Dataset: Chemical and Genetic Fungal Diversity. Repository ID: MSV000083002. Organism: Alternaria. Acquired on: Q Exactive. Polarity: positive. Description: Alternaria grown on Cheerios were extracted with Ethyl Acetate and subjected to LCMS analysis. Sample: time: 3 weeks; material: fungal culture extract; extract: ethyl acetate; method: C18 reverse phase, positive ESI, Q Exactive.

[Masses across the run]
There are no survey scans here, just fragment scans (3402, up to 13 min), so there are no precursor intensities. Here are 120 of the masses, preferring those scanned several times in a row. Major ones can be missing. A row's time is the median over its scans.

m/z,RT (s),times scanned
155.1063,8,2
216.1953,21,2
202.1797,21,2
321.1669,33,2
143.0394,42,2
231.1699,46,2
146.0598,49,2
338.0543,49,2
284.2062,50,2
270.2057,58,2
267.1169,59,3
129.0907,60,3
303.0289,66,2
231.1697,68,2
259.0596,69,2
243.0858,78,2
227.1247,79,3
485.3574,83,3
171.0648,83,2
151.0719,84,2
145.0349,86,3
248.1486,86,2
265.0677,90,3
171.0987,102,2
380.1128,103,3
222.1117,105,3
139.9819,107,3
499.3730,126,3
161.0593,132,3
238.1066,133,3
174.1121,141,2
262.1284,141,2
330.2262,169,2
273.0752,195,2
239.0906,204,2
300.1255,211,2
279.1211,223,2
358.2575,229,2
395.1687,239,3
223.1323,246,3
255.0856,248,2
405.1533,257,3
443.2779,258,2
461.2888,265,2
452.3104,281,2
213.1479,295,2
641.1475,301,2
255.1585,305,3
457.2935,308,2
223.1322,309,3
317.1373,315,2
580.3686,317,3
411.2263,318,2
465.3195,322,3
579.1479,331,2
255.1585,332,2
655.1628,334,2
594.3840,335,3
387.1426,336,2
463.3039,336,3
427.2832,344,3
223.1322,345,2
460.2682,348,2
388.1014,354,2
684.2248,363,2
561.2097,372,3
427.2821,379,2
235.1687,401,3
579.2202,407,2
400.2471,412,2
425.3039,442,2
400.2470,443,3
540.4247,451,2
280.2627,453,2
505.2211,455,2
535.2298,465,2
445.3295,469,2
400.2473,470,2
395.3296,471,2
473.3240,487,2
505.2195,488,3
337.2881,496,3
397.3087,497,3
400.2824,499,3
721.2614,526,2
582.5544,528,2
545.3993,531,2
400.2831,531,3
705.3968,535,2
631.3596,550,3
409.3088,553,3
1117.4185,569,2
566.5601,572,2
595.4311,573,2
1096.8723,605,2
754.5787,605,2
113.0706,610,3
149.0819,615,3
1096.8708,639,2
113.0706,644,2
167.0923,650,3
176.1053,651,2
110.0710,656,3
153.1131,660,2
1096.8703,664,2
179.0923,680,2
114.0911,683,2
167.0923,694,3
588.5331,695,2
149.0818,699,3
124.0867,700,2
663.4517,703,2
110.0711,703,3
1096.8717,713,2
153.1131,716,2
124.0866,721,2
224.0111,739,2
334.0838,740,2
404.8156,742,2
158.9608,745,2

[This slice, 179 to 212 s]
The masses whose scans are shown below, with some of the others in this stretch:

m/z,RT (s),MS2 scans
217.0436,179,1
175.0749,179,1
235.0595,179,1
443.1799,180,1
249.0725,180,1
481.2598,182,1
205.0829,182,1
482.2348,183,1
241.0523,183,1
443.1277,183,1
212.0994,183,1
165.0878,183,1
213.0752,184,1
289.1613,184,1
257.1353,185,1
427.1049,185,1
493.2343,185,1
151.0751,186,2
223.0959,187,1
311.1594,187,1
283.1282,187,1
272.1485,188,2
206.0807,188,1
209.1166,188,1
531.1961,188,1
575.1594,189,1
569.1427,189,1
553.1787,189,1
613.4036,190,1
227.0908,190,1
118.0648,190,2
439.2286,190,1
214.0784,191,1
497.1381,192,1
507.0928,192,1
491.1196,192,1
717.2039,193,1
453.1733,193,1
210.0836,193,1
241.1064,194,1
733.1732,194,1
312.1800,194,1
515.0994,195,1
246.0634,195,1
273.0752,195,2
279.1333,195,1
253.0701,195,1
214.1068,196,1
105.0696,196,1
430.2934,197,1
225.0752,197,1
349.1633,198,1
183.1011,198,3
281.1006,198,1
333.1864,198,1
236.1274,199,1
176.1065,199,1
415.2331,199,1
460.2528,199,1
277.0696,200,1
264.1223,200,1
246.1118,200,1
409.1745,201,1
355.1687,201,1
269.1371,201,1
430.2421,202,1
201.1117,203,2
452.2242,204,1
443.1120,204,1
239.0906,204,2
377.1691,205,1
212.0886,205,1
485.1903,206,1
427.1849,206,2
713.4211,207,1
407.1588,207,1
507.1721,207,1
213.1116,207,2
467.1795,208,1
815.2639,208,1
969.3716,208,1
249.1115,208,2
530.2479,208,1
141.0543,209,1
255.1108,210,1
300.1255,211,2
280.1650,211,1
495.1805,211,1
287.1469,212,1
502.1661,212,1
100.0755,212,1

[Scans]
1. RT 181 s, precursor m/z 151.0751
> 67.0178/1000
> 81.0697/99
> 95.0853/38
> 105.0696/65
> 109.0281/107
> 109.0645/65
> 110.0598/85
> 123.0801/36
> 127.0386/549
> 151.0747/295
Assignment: The ion is C9H11O2+. May be an in-source fragment. (p = 0.99).
Annotated peaks: 67.0178 C4H3O+ (loss of C5H8O) | 81.0697 C6H9+ (loss of C3H2O2) | 105.0696 C8H9+ (loss of CH2O2) | 109.0281 C6H5O2+ (loss of C3H6) | 109.0645 C7H9O+ (loss of C2H2O) | 151.0747 C9H11O2+ precursor

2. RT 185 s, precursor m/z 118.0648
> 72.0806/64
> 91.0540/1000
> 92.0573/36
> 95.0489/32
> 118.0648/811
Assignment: The ion is C8H8N+. (p = 1.00).
Annotated peaks: 91.0540 C7H7+ (loss of HCN) | 118.0648 C8H8N+ precursor

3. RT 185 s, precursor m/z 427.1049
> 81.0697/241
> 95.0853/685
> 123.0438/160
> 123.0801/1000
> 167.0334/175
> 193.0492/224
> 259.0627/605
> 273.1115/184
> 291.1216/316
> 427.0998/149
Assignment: Likely formula C19H22O9S ([M+H]+, ion C19H23O9S+). (p = 0.99). Likely class: Macrolides and analogues.
Annotated peaks: 81.0697 C6H9+ | 95.0853 C7H11+ | 123.0438 C7H7O2+ | 123.0801 C8H11O+ | 167.0334 C8H7O4+ | 193.0492 C10H9O4+ | 259.0627 C11H15O5S+ | 273.1115 C16H17O4+ | 291.1216 C16H19O5+ | 427.0998 C19H23O9S+ precursor
Chance of each structure for C19H22O9S [M+H]+: CC1CCCC(S(=O)CC(=O)C(=O)O)CC(=O)c2c(O)cc(O)cc2CC(=O)O1 (in silico) (7%) | Cyclosulfoxicurvularin, CC1CCCC2C(C(=O)c3c(O)cc(O)cc3CC(=O)O1)C(O)(C(=O)O)C[S+]2[O-] (5%) | none of these (88%)

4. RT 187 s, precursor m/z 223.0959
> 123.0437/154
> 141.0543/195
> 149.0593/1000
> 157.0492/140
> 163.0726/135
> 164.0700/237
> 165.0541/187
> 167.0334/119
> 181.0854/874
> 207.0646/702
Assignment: Likely formula C12H14O4 ([M+H]+, ion C12H15O4+). (p = 0.92).
Annotated peaks: 123.0437 C7H7O2+ | 141.0543 C7H9O3+ (loss of C5H6O) | 149.0593 C9H9O2+ (loss of C3H6O2) | 157.0492 C7H9O4+ (loss of C5H6) | 165.0541 C9H9O3+ (loss of C3H6O) | 167.0334 C8H7O4+ (loss of C4H8) | 181.0854 C10H13O3+ (loss of C2H2O) | 207.0646 C11H11O4+ (loss of CH4)

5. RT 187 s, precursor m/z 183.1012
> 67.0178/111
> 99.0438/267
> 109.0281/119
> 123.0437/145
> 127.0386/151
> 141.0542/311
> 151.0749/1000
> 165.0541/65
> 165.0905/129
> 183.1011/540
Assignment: The ion is C10H15O3+. (p = 1.00).
Annotated peaks: 67.0178 C4H3O+ | 99.0438 C5H7O2+ (loss of C5H8O) | 109.0281 C6H5O2+ (loss of C4H10O) | 123.0437 C7H7O2+ (loss of C3H8O) | 127.0386 C6H7O3+ (loss of C4H8) | 141.0542 C7H9O3+ (loss of C3H6) | 151.0749 C9H11O2+ (loss of CH4O) | 165.0905 C10H13O2+ (loss of H2O) | 183.1011 C10H15O3+ precursor

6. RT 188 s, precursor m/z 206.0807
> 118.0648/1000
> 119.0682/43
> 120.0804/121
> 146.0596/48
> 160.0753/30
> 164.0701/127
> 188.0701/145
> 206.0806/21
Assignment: The ion is C11H12NO3+. (p = 1.00).
Annotated peaks: 118.0648 C8H8N+ (loss of C3H4O3) | 120.0804 C8H10N+ (loss of C3H2O3) | 146.0596 C9H8NO+ (loss of C2H4O2) | 164.0701 C9H10NO2+ (loss of C2H2O) | 188.0701 C11H10NO2+ (loss of H2O) | 206.0806 C11H12NO3+ precursor

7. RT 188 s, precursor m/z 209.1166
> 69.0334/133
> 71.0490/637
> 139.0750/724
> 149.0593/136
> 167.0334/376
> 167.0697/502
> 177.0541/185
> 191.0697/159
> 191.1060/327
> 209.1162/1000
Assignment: The ion is C12H17O3+. (p = 1.00).
Annotated peaks: 69.0334 C4H5O+ | 71.0490 C4H7O+ | 139.0750 C8H11O2+ (loss of C4H6O) | 149.0593 C9H9O2+ (loss of C3H8O) | 167.0697 C9H11O3+ (loss of C3H6) | 191.1060 C12H15O2+ (loss of H2O) | 209.1162 C12H17O3+ precursor

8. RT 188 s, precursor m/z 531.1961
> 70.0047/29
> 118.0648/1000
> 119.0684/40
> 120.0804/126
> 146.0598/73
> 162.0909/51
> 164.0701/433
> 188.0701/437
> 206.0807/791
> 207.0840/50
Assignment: Likely formula C13H15NO5 ([2M+H]+, ion C26H31N2O10+). This ion alone may not settle the call. (p = 0.74).
Annotated peaks: 118.0648 C8H8N+ | 120.0804 C8H10N+ | 146.0598 C9H8NO+ | 162.0909 C10H12NO+ | 164.0701 C9H10NO2+ | 188.0701 C11H10NO2+ | 206.0807 C11H12NO3+

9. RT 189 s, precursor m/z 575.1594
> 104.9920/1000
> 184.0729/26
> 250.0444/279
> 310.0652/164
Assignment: Candidate ion formulas, none certain: C27H32N2O8PS+, score 0.17.

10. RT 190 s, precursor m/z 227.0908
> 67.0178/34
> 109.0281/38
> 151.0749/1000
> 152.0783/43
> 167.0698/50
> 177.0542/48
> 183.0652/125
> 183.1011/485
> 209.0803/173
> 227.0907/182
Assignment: Likely formula C11H14O5 ([M+H]+, ion C11H15O5+). (p = 0.88).
Annotated peaks: 151.0749 C9H11O2+ (loss of C2H4O3) | 167.0698 C9H11O3+ (loss of C2H4O2) | 177.0542 C10H9O3+ | 183.0652 C9H11O4+ (loss of C2H4O) | 183.1011 C10H15O3+ (loss of CO2) | 209.0803 C11H13O4+ (loss of H2O) | 227.0907 C11H15O5+ precursor
Chance of each structure for C11H14O5 [M+H]+: COC1=CC(=O)OC2(C)OCC(C)C(O)=C12 (18%) | Sarracenin, COC(=O)C1=COC2OC3CC1C2C(C)O3 (11%) | COC(=O)C1=COC2OC3OC(C)CC2C13 (6%) | COC(=O)C1=COC(C)C2COC(=O)CC12 (3%) | none of these (62%)

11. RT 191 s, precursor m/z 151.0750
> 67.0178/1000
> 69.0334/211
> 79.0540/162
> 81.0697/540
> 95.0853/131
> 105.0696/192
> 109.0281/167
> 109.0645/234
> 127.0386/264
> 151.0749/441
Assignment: The ion is C9H11O2+. (p = 0.99).
Annotated peaks: 67.0178 C4H3O+ (loss of C5H8O) | 69.0334 C4H5O+ (loss of C5H6O) | 79.0540 C6H7+ (loss of C3H4O2) | 81.0697 C6H9+ (loss of C3H2O2) | 95.0853 C7H11+ (loss of C2O2) | 105.0696 C8H9+ (loss of CH2O2) | 109.0281 C6H5O2+ (loss of C3H6) | 109.0645 C7H9O+ (loss of C2H2O) | 151.0749 C9H11O2+ precursor

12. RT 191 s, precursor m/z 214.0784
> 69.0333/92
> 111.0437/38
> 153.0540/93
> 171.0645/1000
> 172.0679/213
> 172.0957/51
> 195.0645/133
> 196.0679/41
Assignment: Likely formula C10H12O5 ([M+H]+, ion C10H13O5+). The selected precursor is its M+1 isotope peak. (p = 0.90)

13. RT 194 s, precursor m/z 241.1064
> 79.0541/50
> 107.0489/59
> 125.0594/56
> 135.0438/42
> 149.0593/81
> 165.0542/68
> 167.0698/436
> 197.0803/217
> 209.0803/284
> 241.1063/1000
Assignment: Likely formula C12H16O5 ([M+H]+, ion C12H17O5+). (p = 0.97).
Annotated peaks: 79.0541 C6H7+ | 107.0489 C7H7O+ | 125.0594 C7H9O2+ | 135.0438 C8H7O2+ | 149.0593 C9H9O2+ (loss of C3H8O3) | 165.0542 C9H9O3+ (loss of C3H8O2) | 167.0698 C9H11O3+ (loss of C3H6O2) | 197.0803 C10H13O4+ (loss of C2H4O) | 209.0803 C11H13O4+ (loss of CH4O) | 241.1063 C12H17O5+ precursor
Chance of each structure for C12H16O5 [M+H]+: Papyracillic acid methyl Acetal, C=C1C(C)C(C)(OC)OC12OC(=O)C=C2OC (11%) | Fusarilactone A, COc1cc(=O)oc2c1COC(C)(OC)C2C (7%) | COc1cc(=O)oc2c1C(C)(OC)OC(C)C2 (in silico) (4%) | none of these (78%)

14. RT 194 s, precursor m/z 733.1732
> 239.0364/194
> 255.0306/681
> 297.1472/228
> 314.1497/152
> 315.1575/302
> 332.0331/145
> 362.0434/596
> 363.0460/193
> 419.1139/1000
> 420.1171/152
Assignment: Not annotated.

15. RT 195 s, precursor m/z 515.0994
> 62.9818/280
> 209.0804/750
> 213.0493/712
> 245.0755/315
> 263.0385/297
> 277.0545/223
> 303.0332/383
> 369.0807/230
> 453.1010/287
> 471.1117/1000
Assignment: Unassigned.

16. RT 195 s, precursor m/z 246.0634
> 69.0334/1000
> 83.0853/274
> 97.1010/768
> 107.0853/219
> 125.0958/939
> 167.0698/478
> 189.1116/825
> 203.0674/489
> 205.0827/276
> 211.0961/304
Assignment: Low-mass fragments fit 97.1010 C7H13+, 83.0853 C6H11+, 69.0334 C4H5O+.

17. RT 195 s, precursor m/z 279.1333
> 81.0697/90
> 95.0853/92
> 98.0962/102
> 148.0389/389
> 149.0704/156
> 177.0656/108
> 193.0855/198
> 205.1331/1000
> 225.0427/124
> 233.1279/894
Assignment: Tentative composition C14H19N2O4+. (p = 0.69).
Annotated peaks: 81.0697 C6H9+ | 95.0853 C7H11+ | 98.0962 C6H12N+ | 148.0389 C8H6NO2+ | 149.0704 C8H9N2O+ | 177.0656 C9H9N2O2+ | 193.0855 C11H13O3+ (loss of C3H6N2O) | 205.1331 C12H17N2O+ (loss of C2H2O3) | 233.1279 C13H17N2O2+ (loss of CH2O2)

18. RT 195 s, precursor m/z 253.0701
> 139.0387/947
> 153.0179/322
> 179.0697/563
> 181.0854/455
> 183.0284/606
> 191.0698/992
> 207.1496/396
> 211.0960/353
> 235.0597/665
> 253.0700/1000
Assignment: The ion is C12H13O6+. (p = 0.98).
Annotated peaks: 139.0387 C7H7O3+ | 153.0179 C7H5O4+ | 179.0697 C10H11O3+ (loss of C2H2O3) | 181.0854 C10H13O3+ (loss of C2O3) | 183.0284 C8H7O5+ (loss of C4H6O) | 191.0698 C11H11O3+ (loss of CH2O3) | 235.0597 C12H11O5+ (loss of H2O) | 253.0700 C12H13O6+ precursor

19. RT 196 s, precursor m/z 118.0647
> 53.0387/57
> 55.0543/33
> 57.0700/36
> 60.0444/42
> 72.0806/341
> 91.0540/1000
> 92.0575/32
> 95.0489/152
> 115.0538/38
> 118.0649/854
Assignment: The ion is C8H8N+. (p = 1.00).
Annotated peaks: 53.0387 C4H5+ (loss of C4H3N) | 91.0540 C7H7+ (loss of HCN) | 118.0649 C8H8N+ precursor

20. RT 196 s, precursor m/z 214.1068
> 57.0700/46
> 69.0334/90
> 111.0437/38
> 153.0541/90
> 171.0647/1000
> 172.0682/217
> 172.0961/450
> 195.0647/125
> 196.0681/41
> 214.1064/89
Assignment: The ion is C10H16NO4+. (p = 1.00).
Annotated peaks: 57.0700 C4H9+ | 69.0334 C4H5O+ | 153.0541 C8H9O3+ (loss of C2H7NO) | 171.0647 C8H11O4+ (loss of C2H5N) | 172.0961 C8H14NO3+ (loss of C2H2O) | 214.1064 C10H16NO4+ precursor

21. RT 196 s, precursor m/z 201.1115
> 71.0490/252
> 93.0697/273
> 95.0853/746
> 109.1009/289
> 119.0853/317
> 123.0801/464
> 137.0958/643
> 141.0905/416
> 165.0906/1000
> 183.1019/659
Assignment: The ion is C10H17O4+. (p = 1.00).
Annotated peaks: 71.0490 C4H7O+ | 93.0697 C7H9+ | 95.0853 C7H11+ | 109.1009 C8H13+ (loss of C2H4O4) | 119.0853 C9H11+ | 123.0801 C8H11O+ (loss of C2H6O3) | 137.0958 C9H13O+ (loss of CH2O2 + H2O) | 141.0905 C8H13O2+ (loss of C2H4O2) | 165.0906 C10H13O2+ (loss of 2 H2O) | 183.1019 C10H15O3+ (loss of H2O)

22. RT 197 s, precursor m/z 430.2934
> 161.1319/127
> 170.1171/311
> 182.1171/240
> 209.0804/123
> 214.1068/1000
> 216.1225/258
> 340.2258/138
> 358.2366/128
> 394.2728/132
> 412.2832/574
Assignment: C26H39NO4, [M+H]+: CCC(C)c1c(O)c(C(=O)C2C3C(C)CC(C)CC3C=CC2C2(C)OC2C)c(O)n1C or an isomer (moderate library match).
Annotated peaks: 161.1319 C12H17+ | 170.1171 C9H16NO2+ | 182.1171 C10H16NO2+ | 214.1068 C10H16NO4+ | 340.2258 C22H30NO2+ (loss of C4H10O2) | 358.2366 C22H32NO3+ (loss of C4H8O) | 394.2728 C26H36NO2+ (loss of 2 H2O) | 412.2832 C26H38NO3+ (loss of H2O)

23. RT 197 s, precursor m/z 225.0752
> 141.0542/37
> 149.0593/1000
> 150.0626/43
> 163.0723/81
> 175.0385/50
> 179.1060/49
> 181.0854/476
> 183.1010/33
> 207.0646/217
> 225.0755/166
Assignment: Likely formula C11H12O5 ([M+H]+, ion C11H13O5+). (p = 0.96).
Annotated peaks: 149.0593 C9H9O2+ (loss of C2H4O3) | 175.0385 C10H7O3+ | 181.0854 C10H13O3+ (loss of CO2) | 207.0646 C11H11O4+ (loss of H2O) | 225.0755 C11H13O5+ precursor

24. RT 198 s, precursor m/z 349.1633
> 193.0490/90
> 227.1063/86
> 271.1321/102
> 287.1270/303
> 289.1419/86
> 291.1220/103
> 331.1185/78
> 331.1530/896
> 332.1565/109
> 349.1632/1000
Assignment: Likely formula C19H24O6 ([M+H]+, ion C19H25O6+). (p = 0.92).
Annotated peaks: 193.0490 C10H9O4+ | 227.1063 C15H15O2+ | 271.1321 C17H19O3+ (loss of C2H6O3) | 287.1270 C17H19O4+ (loss of C2H6O2) | 289.1419 C17H21O4+ (loss of C2H4O2) | 291.1220 C16H19O5+ (loss of C3H6O) | 331.1530 C19H23O5+ (loss of H2O) | 349.1632 C19H25O6+ precursor

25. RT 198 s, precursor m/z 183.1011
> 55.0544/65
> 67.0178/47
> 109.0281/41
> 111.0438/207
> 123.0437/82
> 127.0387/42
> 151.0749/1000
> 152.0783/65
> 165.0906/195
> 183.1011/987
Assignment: The ion is C10H15O3+. (p = 1.00).
Annotated peaks: 55.0544 C4H7+ | 67.0178 C4H3O+ | 109.0281 C6H5O2+ (loss of C4H10O) | 111.0438 C6H7O2+ (loss of C4H8O) | 123.0437 C7H7O2+ (loss of C3H8O) | 127.0387 C6H7O3+ (loss of C4H8) | 151.0749 C9H11O2+ (loss of CH4O) | 165.0906 C10H13O2+ (loss of H2O) | 183.1011 C10H15O3+ precursor

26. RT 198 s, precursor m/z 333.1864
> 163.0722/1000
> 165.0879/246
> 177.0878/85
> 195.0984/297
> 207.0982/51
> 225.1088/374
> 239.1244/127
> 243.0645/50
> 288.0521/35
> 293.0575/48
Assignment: Likely formula C12H24N6O5 ([M+H]+, ion C12H25N6O5+). (p = 0.98).
Annotated peaks: 163.0722 C6H7N6+ | 165.0879 C6H9N6+ | 177.0878 C7H9N6+ | 239.1244 C9H15N6O2+
Chance of each structure for C12H24N6O5 [M+H]+: COCN(COC)c1nc(NCO)nc(N(COC)COC)n1 (47%) | COCNc1nc(N(CO)COC)nc(N(COC)COC)n1 (30%) | none of these (23%)

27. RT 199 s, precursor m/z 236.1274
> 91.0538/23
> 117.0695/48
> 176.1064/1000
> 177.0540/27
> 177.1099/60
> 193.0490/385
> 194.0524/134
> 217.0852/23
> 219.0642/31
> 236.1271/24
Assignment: The ion is C13H18NO3+. (p = 0.97).
Annotated peaks: 117.0695 C9H9+ | 176.1064 C11H14NO+ (loss of C2H4O2) | 236.1271 C13H18NO3+ precursor

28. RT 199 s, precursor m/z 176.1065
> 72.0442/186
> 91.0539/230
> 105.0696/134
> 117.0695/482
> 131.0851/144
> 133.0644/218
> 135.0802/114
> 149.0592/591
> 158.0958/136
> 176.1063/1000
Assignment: The ion is C11H14NO+. (p = 0.94).
Annotated peaks: 72.0442 C3H6NO+ | 91.0539 C7H7+ (loss of C4H7NO) | 105.0696 C8H9+ (loss of C3H5NO) | 117.0695 C9H9+ (loss of C2H5NO) | 131.0851 C10H11+ (loss of CH3NO) | 133.0644 C9H9O+ (loss of C2H5N) | 135.0802 C9H11O+ (loss of C2H3N) | 158.0958 C11H12N+ (loss of H2O) | 176.1063 C11H14NO+ precursor

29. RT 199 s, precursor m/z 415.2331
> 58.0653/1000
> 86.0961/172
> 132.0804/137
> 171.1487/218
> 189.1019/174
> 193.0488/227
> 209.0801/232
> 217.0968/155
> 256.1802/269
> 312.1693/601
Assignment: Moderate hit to Tentoxin, CC(C)CC1NC(=O)C(C)N(C)C(=O)CNC(=O)C(=Cc2ccccc2)N(C)C1=O; C22H30N4O4 as [M+H]+. The formula is firmer than the structure. Compound class: Organic acids and derivatives > Carboxylic acids and derivatives.
Annotated peaks: 58.0653 C3H8N+ | 86.0961 C5H12N+ | 132.0804 C9H10N+ | 171.1487 C9H19N2O+ | 189.1019 C11H13N2O+ | 217.0968 C12H13N2O2+ | 256.1802 C16H22N3+ | 312.1693 C18H22N3O2+

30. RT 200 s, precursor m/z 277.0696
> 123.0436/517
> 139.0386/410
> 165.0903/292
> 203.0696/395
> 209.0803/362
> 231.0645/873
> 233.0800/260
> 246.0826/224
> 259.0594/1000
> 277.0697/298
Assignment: Likely formula C14H12O6 ([M+H]+, ion C14H13O6+). (p = 0.86).
Annotated peaks: 123.0436 C7H7O2+ | 139.0386 C7H7O3+ | 203.0696 C12H11O3+ (loss of C2H2O3) | 231.0645 C13H11O4+ (loss of CH2O2) | 233.0800 C13H13O4+ (loss of CO2) | 259.0594 C14H11O5+ (loss of H2O) | 277.0697 C14H13O6+ precursor
Chance of each structure for C14H12O6 [M+H]+: 2-(3,4-dihydroxyphenyl)-1-(2,4,6-trihydroxyphenyl)ethanone, O=C(Cc1ccc(O)c(O)c1)c1c(O)cc(O)cc1O (15%) | teadenol A, C=C1C=C(C(=O)O)OC2Cc3c(O)cc(O)cc3OC12 (9%) | none of these (76%)

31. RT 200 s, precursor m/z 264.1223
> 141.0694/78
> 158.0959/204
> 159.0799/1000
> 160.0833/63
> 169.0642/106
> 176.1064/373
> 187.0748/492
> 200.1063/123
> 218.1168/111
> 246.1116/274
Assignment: Likely formula C14H17NO4 ([M+H]+, ion C14H18NO4+). (p = 0.97). Likely class: Carboxylic acids and derivatives.
Annotated peaks: 141.0694 C11H9+ | 158.0959 C11H12N+ | 159.0799 C11H11O+ | 169.0642 C12H9O+ | 176.1064 C11H14NO+ (loss of C3H4O3) | 187.0748 C12H11O2+ (loss of C2H7NO2) | 200.1063 C13H14NO+ (loss of CH2O2 + H2O) | 218.1168 C13H16NO2+ (loss of CH2O2) | 246.1116 C14H16NO3+ (loss of H2O)

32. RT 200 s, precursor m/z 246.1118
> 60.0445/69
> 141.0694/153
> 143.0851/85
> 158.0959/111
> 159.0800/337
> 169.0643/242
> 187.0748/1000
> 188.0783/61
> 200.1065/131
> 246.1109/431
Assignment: Elutes with scan 31, and the two masses fit one molecule, C14H17NO4, as [M+H]+ there and [M+H-H2O]+ here. So this ion is probably C14H16NO3+.
Annotated peaks: 60.0445 C2H6NO+ | 141.0694 C11H9+ | 143.0851 C11H11+ | 158.0959 C11H12N+ (loss of C3H4O3) | 159.0800 C11H11O+ (loss of C3H5NO2) | 169.0643 C12H9O+ (loss of C2H7NO2) | 187.0748 C12H11O2+ (loss of C2H5NO) | 200.1065 C13H14NO+ (loss of CH2O2) | 246.1109 C14H16NO3+ precursor

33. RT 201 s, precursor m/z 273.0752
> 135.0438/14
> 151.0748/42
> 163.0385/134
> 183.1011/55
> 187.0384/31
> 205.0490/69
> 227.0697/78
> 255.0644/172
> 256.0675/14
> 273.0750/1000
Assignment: Likely formula C15H12O5 ([M+H]+, ion C15H13O5+). (p = 0.90). Likely class: Benzofurans.
Annotated peaks: 135.0438 C8H7O2+ | 163.0385 C9H7O3+ | 187.0384 C11H7O3+ (loss of C4H6O2) | 205.0490 C11H9O4+ (loss of C4H4O) | 227.0697 C14H11O3+ (loss of CH2O2) | 255.0644 C15H11O4+ (loss of H2O) | 273.0750 C15H13O5+ precursor
Chance of each structure for C15H12O5 [M+H]+: Isopestacin, Cc1cc(O)c2c(c1)C(c1c(O)cccc1O)OC2=O (18%) | Cc1cc(O)c2c(c1)C(=O)OC2c1c(O)cccc1O (15%) | 1,6,10-trihydroxy-8-methyl-6H-benzo[c][1]benzoxepin-11-one, Cc1cc(O)c2c(c1)C(O)Oc1cccc(O)c1C2=O (5%) | 2,3-bis(furan-2-ylmethylidene)-4-oxopentanoic acid, CC(=O)C(=Cc1ccco1)C(=Cc1ccco1)C(=O)O (3%) | none of these (59%)

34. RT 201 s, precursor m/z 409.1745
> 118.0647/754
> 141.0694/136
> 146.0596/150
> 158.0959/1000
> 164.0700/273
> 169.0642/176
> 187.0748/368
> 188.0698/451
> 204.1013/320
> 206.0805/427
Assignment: The ion is C23H25N2O5+. (p = 0.94). Likely class: Carboxylic acids and derivatives.
Annotated peaks: 118.0647 C8H8N+ | 141.0694 C11H9+ | 146.0596 C9H8NO+ | 158.0959 C11H12N+ | 164.0700 C9H10NO2+ | 169.0642 C12H9O+ | 187.0748 C12H11O2+ | 188.0698 C11H10NO2+ | 204.1013 C12H14NO2+ | 206.0805 C11H12NO3+

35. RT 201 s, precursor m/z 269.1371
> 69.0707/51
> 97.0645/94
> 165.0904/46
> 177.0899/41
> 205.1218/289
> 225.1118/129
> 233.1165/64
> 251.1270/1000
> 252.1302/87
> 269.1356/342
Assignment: Likely formula C14H20O5 ([M+H]+, ion C14H21O5+). (p = 0.80).
Annotated peaks: 97.0645 C6H9O+ | 165.0904 C10H13O2+ | 177.0899 C11H13O2+ (loss of C3H8O3) | 205.1218 C13H17O2+ (loss of CH2O2 + H2O) | 225.1118 C12H17O4+ (loss of C2H4O) | 233.1165 C14H17O3+ (loss of 2 H2O) | 251.1270 C14H19O4+ (loss of H2O) | 269.1356 C14H21O5+ precursor

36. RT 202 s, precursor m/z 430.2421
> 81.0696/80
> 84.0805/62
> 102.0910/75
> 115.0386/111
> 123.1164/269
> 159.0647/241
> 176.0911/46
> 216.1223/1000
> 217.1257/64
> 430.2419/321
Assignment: The ion is C21H36NO8+. (p = 0.99). Likely class: Carboxylic acids and derivatives.
Annotated peaks: 81.0696 C6H9+ | 84.0805 C5H10N+ | 102.0910 C5H12NO+ | 115.0386 C5H7O3+ | 123.1164 C9H15+ | 159.0647 C7H11O4+ | 176.0911 C7H14NO4+ | 216.1223 C10H18NO4+ | 430.2419 C21H36NO8+ precursor

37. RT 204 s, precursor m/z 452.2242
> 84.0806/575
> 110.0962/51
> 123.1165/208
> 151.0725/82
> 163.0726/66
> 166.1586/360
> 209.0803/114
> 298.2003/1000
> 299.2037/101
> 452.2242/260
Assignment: [M+Na]+ of C21H35NO8; best candidate, uncertain: COC(=O)CCC(=O)OCCN1C(C)(C)CC(OC(=O)CCC(=O)OC)CC1(C)C. (p = 0.50).
Annotated peaks: 84.0806 C5H10N+ | 110.0962 C7H12N+ | 123.1165 C9H15+ | 151.0725 C7H12NaO2+ | 163.0726 C8H12NaO2+ | 166.1586 C11H20N+ | 209.0803 C11H13O4+ | 298.2003 C16H28NO4+ | 452.2242 C21H35NNaO8+ precursor
Chance of each structure for C21H35NO8 [M+Na]+: COC(=O)CCC(=O)OCCN1C(C)(C)CC(OC(=O)CCC(=O)OC)CC1(C)C (50%) | none of these (50%)

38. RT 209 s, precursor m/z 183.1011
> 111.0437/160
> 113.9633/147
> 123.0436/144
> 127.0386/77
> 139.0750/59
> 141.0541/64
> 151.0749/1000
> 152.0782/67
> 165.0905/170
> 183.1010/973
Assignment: The ion is C10H15O3+. May be an in-source fragment. (p = 1.00).
Annotated peaks: 111.0437 C6H7O2+ (loss of C4H8O) | 123.0436 C7H7O2+ (loss of C3H8O) | 127.0386 C6H7O3+ (loss of C4H8) | 139.0750 C8H11O2+ (loss of C2H4O) | 141.0541 C7H9O3+ (loss of C3H6) | 151.0749 C9H11O2+ (loss of CH4O) | 165.0905 C10H13O2+ (loss of H2O) | 183.1010 C10H15O3+ precursor

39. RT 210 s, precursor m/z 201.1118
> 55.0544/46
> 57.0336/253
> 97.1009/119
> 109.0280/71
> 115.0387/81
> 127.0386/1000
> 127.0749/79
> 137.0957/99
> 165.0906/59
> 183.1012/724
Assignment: Likely formula C10H16O4 ([M+H]+, ion C10H17O4+). (p = 0.95).
Annotated peaks: 55.0544 C4H7+ | 57.0336 C3H5O+ | 97.1009 C7H13+ | 109.0280 C6H5O2+ | 115.0387 C5H7O3+ (loss of C5H10O) | 127.0386 C6H7O3+ (loss of C4H10O) | 127.0749 C7H11O2+ (loss of C3H6O2) | 137.0957 C9H13O+ (loss of CH2O2 + H2O) | 165.0906 C10H13O2+ (loss of 2 H2O) | 183.1012 C10H15O3+ (loss of H2O)

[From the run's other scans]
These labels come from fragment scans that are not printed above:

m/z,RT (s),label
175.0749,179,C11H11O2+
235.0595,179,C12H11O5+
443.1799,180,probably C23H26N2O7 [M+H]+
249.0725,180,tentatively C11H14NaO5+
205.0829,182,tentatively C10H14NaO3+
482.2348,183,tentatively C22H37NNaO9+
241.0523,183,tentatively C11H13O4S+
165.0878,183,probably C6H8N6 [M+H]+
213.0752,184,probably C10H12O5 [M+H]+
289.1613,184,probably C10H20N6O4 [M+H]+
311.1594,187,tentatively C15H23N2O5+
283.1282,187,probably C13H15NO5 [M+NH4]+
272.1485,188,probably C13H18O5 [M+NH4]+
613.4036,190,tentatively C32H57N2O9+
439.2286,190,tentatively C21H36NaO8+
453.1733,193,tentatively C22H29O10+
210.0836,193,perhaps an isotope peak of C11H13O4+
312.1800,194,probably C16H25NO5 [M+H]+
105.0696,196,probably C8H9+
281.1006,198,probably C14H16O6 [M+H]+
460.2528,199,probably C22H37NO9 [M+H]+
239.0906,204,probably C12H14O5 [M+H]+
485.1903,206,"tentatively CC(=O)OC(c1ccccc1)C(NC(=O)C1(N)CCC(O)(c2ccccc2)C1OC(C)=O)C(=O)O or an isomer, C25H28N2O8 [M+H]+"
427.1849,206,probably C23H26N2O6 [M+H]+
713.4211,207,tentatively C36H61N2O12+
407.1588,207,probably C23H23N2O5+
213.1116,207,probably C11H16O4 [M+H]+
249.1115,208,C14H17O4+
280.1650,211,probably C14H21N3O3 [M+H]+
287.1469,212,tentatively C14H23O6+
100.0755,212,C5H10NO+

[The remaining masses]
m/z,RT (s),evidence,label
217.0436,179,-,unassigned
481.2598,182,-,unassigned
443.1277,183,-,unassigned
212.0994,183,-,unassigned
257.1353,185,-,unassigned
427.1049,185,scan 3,probably C19H22O9S [M+H]+
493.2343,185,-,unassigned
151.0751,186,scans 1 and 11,C9H11O2+
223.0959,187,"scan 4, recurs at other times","probably C12H14O4 [M+H]+ (perhaps background, or a peak's tail)"
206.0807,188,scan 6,C11H12NO3+
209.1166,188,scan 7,C12H17O3+
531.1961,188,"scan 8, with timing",probably [2M+H]+ of the molecule that gives 283.1282 (C13H15NO5)
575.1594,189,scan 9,unassigned
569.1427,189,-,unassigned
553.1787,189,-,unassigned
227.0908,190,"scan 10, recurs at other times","probably C11H14O5 [M+H]+ (perhaps background, or a peak's tail)"
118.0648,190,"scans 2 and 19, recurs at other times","C8H8N+ (perhaps background, or a peak's tail)"
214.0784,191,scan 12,perhaps an isotope peak of C10H13O5+
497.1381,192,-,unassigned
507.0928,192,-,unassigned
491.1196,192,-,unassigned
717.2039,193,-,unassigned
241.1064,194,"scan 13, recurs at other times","probably C12H16O5 [M+H]+ (perhaps background, or a peak's tail)"
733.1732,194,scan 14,unassigned
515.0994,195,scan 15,unassigned
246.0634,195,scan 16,unassigned
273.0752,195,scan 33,probably C15H12O5 [M+H]+
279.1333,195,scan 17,tentatively C14H19N2O4+
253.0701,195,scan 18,C12H13O6+
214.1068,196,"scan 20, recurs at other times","C10H16NO4+ (perhaps background, or a peak's tail)"
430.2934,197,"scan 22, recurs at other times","tentatively CCC(C)c1c(O)c(C(=O)C2C3C(C)CC(C)CC3C=CC2C2(C)OC2C)c(O)n1C or an isomer, C26H39NO4 [M+H]+ (perhaps background, or a peak's tail)"
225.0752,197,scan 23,probably C11H12O5 [M+H]+
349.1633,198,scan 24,probably C19H24O6 [M+H]+
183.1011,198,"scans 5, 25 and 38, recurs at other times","C10H15O3+ (perhaps background, or a peak's tail)"
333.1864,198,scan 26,probably C12H24N6O5 [M+H]+
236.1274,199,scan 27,C13H18NO3+
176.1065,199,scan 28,C11H14NO+
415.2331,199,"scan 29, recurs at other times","tentatively Tentoxin or an isomer, C22H30N4O4 [M+H]+ (perhaps background, or a peak's tail)"
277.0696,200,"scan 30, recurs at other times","probably C14H12O6 [M+H]+ (perhaps background, or a peak's tail)"
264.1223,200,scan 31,probably C14H17NO4 [M+H]+
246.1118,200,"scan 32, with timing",probably [M+H-H2O]+ of the molecule that gives 264.1223 (C14H17NO4)
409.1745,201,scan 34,C23H25N2O5+
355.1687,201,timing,probably [M+Na]+ of the molecule that gives 333.1864 (C12H24N6O5)
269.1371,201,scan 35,probably C14H20O5 [M+H]+
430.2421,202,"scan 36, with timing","probably [M+H]+ of the molecule that gives 452.2242 (C21H35NO8), usually a lab contaminant"
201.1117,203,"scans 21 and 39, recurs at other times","probably C10H16O4 [M+H]+ (perhaps background, or a peak's tail)"
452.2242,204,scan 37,"tentatively COC(=O)CCC(=O)OCCN1C(C)(C)CC(OC(=O)CCC(=O)OC)CC1(C)C, C21H35NO8 [M+Na]+, usually a lab contaminant"
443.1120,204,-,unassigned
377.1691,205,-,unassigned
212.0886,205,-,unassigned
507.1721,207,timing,probably [M+Na]+ of the molecule that gives 485.1903 (C25H28N2O8)
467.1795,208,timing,probably [M+H-H2O]+ of the molecule that gives 485.1903 (C25H28N2O8)
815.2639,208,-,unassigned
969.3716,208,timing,probably [2M+H]+ of the molecule that gives 485.1903 (C25H28N2O8)
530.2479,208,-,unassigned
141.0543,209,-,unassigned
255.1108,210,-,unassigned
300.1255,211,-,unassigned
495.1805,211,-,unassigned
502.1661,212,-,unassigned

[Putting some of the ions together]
- At 187 s, 2 masses probably come from one molecule, C13H15NO5: 283.1282 [M+NH4]+ and 531.1961 [2M+H]+.
- At 198 s, 2 masses probably come from one molecule, C12H24N6O5: 333.1864 [M+H]+ and 355.1687 [M+Na]+.
- At 200 s, 2 masses probably come from one molecule, C14H17NO4: 264.1223 [M+H]+ and 246.1118 [M+H-H2O]+.
- At 204 s, 2 masses probably come from one molecule, tentatively COC(=O)CCC(=O)OCCN1C(C)(C)CC(OC(=O)CCC(=O)OC)CC1(C)C (C21H35NO8), usually a lab contaminant: 452.2242 [M+Na]+ and 430.2421 [M+H]+.
- At 206 s, 4 masses probably come from one molecule, tentatively CC(=O)OC(c1ccccc1)C(NC(=O)C1(N)CCC(O)(c2ccccc2)C1OC(C)=O)C(=O)O or an isomer (C25H28N2O8): 485.1903 [M+H]+, 507.1721 [M+Na]+, 467.1795 [M+H-H2O]+ and 969.3716 [2M+H]+.